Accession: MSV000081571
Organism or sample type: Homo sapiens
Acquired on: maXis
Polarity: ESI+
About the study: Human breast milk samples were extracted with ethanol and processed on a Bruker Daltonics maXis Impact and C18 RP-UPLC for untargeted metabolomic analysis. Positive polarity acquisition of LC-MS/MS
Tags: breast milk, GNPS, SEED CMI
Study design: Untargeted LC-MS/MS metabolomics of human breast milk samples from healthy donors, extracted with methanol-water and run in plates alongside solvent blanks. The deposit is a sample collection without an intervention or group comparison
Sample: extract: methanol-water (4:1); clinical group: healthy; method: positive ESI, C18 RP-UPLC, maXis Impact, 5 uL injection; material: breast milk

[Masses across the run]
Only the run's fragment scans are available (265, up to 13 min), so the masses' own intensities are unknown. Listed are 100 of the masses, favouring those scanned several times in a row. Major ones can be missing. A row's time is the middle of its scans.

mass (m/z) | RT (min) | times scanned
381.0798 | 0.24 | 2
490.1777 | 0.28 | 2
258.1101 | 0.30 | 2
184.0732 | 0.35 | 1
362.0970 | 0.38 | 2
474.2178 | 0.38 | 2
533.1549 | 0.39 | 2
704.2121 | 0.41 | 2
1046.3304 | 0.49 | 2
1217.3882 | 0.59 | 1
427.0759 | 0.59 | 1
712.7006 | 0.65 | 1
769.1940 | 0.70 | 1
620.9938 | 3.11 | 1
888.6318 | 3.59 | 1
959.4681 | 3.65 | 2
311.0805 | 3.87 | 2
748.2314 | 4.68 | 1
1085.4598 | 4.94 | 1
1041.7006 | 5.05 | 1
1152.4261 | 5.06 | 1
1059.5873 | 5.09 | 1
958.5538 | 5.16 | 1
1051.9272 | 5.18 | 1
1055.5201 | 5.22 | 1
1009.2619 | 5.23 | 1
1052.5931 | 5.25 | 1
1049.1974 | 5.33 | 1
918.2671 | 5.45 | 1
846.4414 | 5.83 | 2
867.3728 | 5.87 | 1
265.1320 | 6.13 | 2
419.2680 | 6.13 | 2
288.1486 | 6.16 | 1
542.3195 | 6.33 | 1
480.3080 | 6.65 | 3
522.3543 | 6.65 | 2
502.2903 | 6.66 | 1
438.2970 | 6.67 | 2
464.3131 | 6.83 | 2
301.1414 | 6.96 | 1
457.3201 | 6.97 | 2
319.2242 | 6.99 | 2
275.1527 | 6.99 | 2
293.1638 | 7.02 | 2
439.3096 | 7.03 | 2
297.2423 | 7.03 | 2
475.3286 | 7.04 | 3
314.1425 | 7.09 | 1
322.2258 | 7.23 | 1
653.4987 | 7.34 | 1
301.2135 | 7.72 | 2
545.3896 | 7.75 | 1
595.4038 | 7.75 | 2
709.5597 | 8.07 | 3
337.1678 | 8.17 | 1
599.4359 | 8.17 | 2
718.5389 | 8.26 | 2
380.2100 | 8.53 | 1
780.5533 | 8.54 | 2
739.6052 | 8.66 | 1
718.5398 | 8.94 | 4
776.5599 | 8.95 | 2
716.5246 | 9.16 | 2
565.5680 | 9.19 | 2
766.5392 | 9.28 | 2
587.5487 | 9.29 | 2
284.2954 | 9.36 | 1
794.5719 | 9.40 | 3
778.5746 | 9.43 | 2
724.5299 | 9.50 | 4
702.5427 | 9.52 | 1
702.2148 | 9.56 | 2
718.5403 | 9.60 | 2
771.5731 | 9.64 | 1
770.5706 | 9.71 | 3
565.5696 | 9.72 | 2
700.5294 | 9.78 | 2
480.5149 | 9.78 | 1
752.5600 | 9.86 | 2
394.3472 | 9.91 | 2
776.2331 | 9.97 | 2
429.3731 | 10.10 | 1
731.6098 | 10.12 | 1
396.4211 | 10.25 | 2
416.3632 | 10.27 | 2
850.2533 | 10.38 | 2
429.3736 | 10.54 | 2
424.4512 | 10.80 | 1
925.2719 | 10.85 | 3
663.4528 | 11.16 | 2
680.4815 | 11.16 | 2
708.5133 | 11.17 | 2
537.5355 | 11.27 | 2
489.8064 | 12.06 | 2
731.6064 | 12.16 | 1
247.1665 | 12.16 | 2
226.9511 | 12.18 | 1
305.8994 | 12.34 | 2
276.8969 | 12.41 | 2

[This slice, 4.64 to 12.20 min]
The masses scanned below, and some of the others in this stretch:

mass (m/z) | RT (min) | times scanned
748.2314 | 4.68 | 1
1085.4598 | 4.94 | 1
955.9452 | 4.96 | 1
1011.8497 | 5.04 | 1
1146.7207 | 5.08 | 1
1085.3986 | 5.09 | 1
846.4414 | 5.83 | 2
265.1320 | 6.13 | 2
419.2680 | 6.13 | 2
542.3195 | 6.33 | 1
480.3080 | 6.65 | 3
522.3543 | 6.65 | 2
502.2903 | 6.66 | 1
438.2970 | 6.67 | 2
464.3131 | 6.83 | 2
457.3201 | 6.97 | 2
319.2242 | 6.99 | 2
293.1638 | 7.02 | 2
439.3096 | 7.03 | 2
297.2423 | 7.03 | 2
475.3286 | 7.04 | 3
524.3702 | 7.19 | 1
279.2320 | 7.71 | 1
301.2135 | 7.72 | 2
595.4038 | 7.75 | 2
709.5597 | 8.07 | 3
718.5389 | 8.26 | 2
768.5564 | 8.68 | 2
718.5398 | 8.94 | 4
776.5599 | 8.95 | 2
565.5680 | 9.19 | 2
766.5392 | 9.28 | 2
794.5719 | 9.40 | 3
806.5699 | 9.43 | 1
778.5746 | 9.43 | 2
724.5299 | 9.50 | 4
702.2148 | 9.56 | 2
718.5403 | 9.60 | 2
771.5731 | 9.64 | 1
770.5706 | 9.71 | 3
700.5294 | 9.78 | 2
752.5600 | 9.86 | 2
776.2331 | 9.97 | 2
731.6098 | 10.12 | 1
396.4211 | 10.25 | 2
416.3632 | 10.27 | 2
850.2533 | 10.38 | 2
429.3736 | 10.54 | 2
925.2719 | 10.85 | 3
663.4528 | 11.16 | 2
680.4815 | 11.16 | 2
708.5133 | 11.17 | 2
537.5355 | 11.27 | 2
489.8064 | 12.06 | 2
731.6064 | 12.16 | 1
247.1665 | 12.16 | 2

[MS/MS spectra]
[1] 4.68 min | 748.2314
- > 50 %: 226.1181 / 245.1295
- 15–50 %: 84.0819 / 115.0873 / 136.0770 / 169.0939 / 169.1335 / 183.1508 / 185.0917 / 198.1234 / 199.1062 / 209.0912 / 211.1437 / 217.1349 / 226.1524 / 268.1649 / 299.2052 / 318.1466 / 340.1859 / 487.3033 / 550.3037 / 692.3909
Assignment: By mass alone: 115.0873 C5H11N2O+.

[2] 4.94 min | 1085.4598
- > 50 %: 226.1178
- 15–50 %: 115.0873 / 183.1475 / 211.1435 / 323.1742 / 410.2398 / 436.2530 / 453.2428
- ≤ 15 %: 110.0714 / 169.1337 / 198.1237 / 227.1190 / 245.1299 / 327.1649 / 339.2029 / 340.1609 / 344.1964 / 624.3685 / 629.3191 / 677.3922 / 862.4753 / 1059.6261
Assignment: By mass alone: 169.1337 C9H17N2O+, 115.0873 C5H11N2O+.

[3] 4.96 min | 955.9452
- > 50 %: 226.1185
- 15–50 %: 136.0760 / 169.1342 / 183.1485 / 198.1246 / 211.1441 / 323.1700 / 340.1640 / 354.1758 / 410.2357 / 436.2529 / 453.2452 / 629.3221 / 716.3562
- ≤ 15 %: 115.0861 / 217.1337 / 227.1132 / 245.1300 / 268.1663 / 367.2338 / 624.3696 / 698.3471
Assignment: By mass alone: 169.1342 C9H17N2O+, 136.0760 C8H10NO+, 115.0861 C5H11N2O+. Possible markers: 136.0760 (tyrosine immonium).

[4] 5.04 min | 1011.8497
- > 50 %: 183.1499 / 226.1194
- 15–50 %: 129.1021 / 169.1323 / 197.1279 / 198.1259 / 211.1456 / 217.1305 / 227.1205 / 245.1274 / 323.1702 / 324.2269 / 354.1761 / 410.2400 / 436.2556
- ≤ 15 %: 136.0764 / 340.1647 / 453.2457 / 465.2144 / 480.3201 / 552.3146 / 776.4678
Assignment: By mass alone: 136.0764 C8H10NO+.

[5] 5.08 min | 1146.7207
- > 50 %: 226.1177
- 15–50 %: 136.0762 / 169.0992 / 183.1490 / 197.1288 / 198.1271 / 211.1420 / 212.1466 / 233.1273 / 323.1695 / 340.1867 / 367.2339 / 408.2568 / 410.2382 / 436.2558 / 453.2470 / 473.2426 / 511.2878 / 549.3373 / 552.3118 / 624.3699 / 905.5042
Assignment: By mass alone: 136.0762 C8H10NO+. Possible markers: 136.0762 (tyrosine immonium).

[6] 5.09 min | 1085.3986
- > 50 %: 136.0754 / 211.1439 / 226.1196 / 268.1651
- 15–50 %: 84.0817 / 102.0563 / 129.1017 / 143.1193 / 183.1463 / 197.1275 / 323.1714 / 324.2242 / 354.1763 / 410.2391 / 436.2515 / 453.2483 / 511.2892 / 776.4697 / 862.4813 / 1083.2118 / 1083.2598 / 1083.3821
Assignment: Unassigned.

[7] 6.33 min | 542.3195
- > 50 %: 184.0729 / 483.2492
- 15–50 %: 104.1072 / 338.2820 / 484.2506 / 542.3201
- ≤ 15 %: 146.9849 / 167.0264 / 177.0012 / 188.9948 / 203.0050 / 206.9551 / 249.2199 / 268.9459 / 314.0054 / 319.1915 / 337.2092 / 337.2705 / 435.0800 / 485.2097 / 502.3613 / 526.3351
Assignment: Ion formula C26H50NNaO7P+; adduct and structure open.
Fragment ions: 104.1072 C5H14NO+ | 146.9849 C4H4O4P+ | 337.2705 C19H38NaO3+ | 483.2492 C23H41NaO7P+ loss of C3H9N | 542.3201 C26H50NNaO7P+ precursor

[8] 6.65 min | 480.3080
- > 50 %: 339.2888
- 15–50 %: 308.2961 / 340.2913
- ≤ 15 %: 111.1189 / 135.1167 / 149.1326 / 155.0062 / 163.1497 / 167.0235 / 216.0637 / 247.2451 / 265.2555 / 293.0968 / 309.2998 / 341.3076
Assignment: lysophosphatidylethanolamine; LPE 18:1; C23H46NO7P; [M+H]+. The chain is known only by its carbons and double bonds.
Fragment ions: 308.2961 C20H38NO+ | 339.2888 C21H39O3+

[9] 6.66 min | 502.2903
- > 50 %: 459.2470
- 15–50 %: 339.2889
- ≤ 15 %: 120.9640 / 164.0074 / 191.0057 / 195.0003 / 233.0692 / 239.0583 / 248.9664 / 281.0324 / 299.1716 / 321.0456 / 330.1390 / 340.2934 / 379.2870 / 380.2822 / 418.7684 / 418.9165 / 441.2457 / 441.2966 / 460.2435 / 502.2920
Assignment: Appears at about the same time as scan 8, and together they fit one molecule, C23H46NO7P, as [M+H]+ there and [M+Na]+ here. Level 3: C23H46NO7P | [M+Na]+ | LPE 18:1 or isomer.
Fragment ions: 164.0074 C2H8NNaO4P+ | 339.2889 C21H39O3+ | 459.2470 C21H41NaO7P+ loss of C2H5N | 502.2920 C23H46NNaO7P+ precursor

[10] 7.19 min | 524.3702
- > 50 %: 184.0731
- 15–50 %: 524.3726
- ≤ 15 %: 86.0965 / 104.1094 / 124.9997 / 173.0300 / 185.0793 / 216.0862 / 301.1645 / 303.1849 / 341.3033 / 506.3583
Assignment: Ion formula C26H55NO7P+; adduct and structure open. Class: Glycerophospholipids.
Fragment ions: 124.9997 C2H6O4P+ | 184.0731 C5H15NO4P+ | 341.3033 C21H41O3+ | 524.3726 C26H55NO7P+ precursor

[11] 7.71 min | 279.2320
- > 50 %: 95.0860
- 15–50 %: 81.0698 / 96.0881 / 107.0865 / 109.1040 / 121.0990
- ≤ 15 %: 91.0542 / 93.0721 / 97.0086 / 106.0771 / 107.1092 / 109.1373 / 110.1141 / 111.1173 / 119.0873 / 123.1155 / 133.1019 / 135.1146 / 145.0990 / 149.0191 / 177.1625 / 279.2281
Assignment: Ion formula C18H31O2+; adduct and structure open.
Fragment ions: 81.0698 C6H9+ | 91.0542 C7H7+ | 95.0860 C7H11+ | 106.0771 C8H10+• | 111.1173 C8H15+ | 133.1019 C10H13+

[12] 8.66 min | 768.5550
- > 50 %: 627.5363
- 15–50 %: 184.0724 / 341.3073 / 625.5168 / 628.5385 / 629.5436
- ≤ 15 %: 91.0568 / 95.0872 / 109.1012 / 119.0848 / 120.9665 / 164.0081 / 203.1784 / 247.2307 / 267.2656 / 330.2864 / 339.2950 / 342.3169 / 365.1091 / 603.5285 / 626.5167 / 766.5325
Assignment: Ion formula C43H79NO8P+; adduct and structure open. Class: Glycerophospholipids.
Fragment ions: 109.1012 C8H13+ | 119.0848 C9H11+ | 184.0724 C5H15NO4P+ | 203.1784 C15H23+ | 341.3073 C24H39N+• | 342.3169 C24H40N+ | 626.5167 C40H68NO4+ | 627.5363 C41H71O4+

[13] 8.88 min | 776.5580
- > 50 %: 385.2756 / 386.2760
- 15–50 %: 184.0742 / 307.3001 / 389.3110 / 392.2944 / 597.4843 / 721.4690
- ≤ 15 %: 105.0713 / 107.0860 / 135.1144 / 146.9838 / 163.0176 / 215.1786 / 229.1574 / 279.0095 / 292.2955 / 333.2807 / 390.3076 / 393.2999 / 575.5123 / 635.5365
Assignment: Ion formula C45H79NO7P+; adduct and structure open.
Fragment ions: 107.0860 C8H11+ | 146.9838 C4H4O4P+ | 184.0742 C5H15NO4P+ | 215.1786 C16H23+ | 307.3001 C21H39O+ | 385.2756 C25H37O3+ | 393.2999 C24H41O4+ | 597.4843 C32H70O7P+

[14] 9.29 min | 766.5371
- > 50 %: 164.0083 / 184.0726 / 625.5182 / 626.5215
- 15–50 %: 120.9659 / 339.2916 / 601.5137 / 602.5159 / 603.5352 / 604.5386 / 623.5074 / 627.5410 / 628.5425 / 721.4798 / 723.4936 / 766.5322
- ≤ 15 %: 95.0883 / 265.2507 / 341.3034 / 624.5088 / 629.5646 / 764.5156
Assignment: Ion formula C43H77NO8P+; adduct and structure open.
Fragment ions: 184.0726 C5H15NO4P+ | 339.2916 C24H37N+• | 341.3034 C21H41O3+ | 602.5159 C38H68NO4+ | 603.5352 C39H71O4+ | 625.5182 C41H69O4+ | 721.4798 C41H70O8P+ loss of C2H7N | 723.4936 C41H72O8P+ loss of C2H5N | 766.5322 C43H77NO8P+ precursor

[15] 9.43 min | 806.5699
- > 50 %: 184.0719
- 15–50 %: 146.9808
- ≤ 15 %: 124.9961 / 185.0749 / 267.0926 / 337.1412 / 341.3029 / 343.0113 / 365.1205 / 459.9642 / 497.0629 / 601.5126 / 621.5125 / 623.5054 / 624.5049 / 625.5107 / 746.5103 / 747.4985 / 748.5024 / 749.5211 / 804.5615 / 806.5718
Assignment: Ion formula C46H81NO8P+; adduct and structure open.

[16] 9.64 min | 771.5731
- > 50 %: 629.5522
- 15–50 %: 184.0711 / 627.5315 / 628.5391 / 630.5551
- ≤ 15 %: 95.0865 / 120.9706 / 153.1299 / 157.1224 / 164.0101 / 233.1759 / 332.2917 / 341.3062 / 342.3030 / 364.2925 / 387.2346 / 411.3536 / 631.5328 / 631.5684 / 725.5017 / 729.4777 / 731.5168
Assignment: Ion formula C43H81NO8P+; adduct and structure open. Class: Glycerophospholipids. The selected precursor is its M+1 isotope peak.

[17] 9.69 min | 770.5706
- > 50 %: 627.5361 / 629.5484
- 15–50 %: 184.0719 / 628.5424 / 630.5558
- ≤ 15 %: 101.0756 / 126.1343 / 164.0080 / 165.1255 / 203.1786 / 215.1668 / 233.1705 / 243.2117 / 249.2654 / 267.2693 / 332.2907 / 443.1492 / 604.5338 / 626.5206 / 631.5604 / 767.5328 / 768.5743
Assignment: Ion formula C43H81NO8P+; adduct and structure open. Class: Glycerophospholipids.
Fragment ions: 203.1786 C15H23+ | 243.2117 C18H27+ | 267.2693 C18H35O+ | 627.5361 C41H71O4+ | 629.5484 C41H73O4+ | 630.5558 C37H77NO4P+

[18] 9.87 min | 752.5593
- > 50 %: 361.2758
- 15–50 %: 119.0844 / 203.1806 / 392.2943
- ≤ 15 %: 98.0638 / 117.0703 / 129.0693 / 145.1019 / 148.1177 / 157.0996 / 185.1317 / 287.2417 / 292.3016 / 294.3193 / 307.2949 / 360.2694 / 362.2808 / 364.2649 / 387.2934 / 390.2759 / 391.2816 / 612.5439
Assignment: Ion formula C43H79NO7P+; adduct and structure open. Class: Glycerophospholipids.
Fragment ions: 117.0703 C9H9+ | 129.0693 C10H9+ | 145.1019 C11H13+ | 185.1317 C14H17+ | 360.2694 C26H34N+ | 364.2649 C25H34NO+ | 387.2934 C28H37N+• | 390.2759 C20H41NO4P+

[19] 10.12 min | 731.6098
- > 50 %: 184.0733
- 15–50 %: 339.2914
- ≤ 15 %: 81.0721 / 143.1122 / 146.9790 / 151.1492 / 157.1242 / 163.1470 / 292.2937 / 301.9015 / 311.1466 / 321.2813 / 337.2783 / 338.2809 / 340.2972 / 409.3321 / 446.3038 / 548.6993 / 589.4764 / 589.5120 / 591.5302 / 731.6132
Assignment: Ion formula C41H84N2O6P+; adduct and structure open. Class: Sphingolipids.
Fragment ions: 184.0733 C5H15NO4P+ | 446.3038 C23H45NO5P+

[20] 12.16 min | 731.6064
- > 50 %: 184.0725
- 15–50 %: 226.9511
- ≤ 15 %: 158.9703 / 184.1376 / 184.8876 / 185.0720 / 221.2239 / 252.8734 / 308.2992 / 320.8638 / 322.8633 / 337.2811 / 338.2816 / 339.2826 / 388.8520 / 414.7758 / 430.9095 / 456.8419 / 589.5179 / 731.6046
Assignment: SM 36:1;O2, C41H83N2O6P, [M+H]+; sphingomyelin by its class-specific fragments.
Fragment ions: 184.0725 C5H15NO4P+ | 731.6046 C41H84N2O6P+ precursor

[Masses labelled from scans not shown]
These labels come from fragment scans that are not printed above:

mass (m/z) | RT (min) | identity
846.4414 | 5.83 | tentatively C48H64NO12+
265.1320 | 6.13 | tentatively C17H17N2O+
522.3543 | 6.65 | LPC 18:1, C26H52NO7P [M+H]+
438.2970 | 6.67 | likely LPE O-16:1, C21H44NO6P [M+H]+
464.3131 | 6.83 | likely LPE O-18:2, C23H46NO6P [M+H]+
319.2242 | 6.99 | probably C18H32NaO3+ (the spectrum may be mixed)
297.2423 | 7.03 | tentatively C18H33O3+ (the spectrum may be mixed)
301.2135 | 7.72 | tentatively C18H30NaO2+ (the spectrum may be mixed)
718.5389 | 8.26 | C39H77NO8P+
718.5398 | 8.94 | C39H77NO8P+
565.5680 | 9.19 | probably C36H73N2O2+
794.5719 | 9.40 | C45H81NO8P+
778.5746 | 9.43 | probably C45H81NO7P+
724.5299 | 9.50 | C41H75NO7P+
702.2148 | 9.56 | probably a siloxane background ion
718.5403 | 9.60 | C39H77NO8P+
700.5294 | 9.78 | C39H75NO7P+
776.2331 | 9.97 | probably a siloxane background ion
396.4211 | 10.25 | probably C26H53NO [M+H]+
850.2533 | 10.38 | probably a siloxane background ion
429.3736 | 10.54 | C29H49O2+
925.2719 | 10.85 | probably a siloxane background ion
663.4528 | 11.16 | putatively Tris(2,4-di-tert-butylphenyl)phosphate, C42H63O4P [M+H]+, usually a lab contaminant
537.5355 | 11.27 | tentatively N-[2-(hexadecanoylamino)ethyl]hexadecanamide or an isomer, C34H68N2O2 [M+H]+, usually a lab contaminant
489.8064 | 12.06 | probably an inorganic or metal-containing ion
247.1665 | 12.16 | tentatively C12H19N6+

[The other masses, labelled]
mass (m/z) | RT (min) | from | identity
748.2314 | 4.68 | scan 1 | unknown
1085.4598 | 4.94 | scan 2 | unknown
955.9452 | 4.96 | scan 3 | unknown
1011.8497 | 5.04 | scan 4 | unknown
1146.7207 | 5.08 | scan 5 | unknown
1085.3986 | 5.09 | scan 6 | unknown
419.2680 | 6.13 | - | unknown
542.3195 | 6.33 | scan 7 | C26H50NNaO7P+
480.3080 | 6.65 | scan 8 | LPE 18:1, C23H46NO7P [M+H]+
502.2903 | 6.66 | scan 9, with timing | probably [M+Na]+ of the molecule that gives 480.3080 (LPE 18:1)
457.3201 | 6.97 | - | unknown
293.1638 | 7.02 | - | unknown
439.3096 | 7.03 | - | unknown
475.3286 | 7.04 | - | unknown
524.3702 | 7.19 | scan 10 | C26H55NO7P+
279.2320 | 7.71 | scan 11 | C18H31O2+
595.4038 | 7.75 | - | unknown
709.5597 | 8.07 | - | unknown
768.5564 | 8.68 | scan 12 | C43H79NO8P+
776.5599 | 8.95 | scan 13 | C45H79NO7P+
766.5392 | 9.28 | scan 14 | C43H77NO8P+
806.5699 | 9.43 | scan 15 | probably C46H81NO8P+
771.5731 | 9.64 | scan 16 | perhaps an isotope peak of C43H81NO8P+
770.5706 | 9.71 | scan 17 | C43H81NO8P+
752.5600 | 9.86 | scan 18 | C43H79NO7P+
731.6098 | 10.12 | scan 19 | C41H84N2O6P+
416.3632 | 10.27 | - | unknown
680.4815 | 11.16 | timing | probably [M+NH4]+ of the molecule that gives 663.4528 (putatively Tris(2,4-di-tert-butylphenyl)phosphate), usually a lab contaminant
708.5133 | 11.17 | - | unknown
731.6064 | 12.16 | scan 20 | SM 36:1;O2, C41H83N2O6P [M+H]+

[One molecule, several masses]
- At 6.65 min, 2 masses probably come from one molecule, LPE 18:1 (C23H46NO7P): 480.3080 [M+H]+ and 502.2903 [M+Na]+.
- At 11.16 min, 2 masses probably come from one molecule, putatively Tris(2,4-di-tert-butylphenyl)phosphate (C42H63O4P), usually a lab contaminant: 663.4528 [M+H]+ and 680.4815 [M+NH4]+.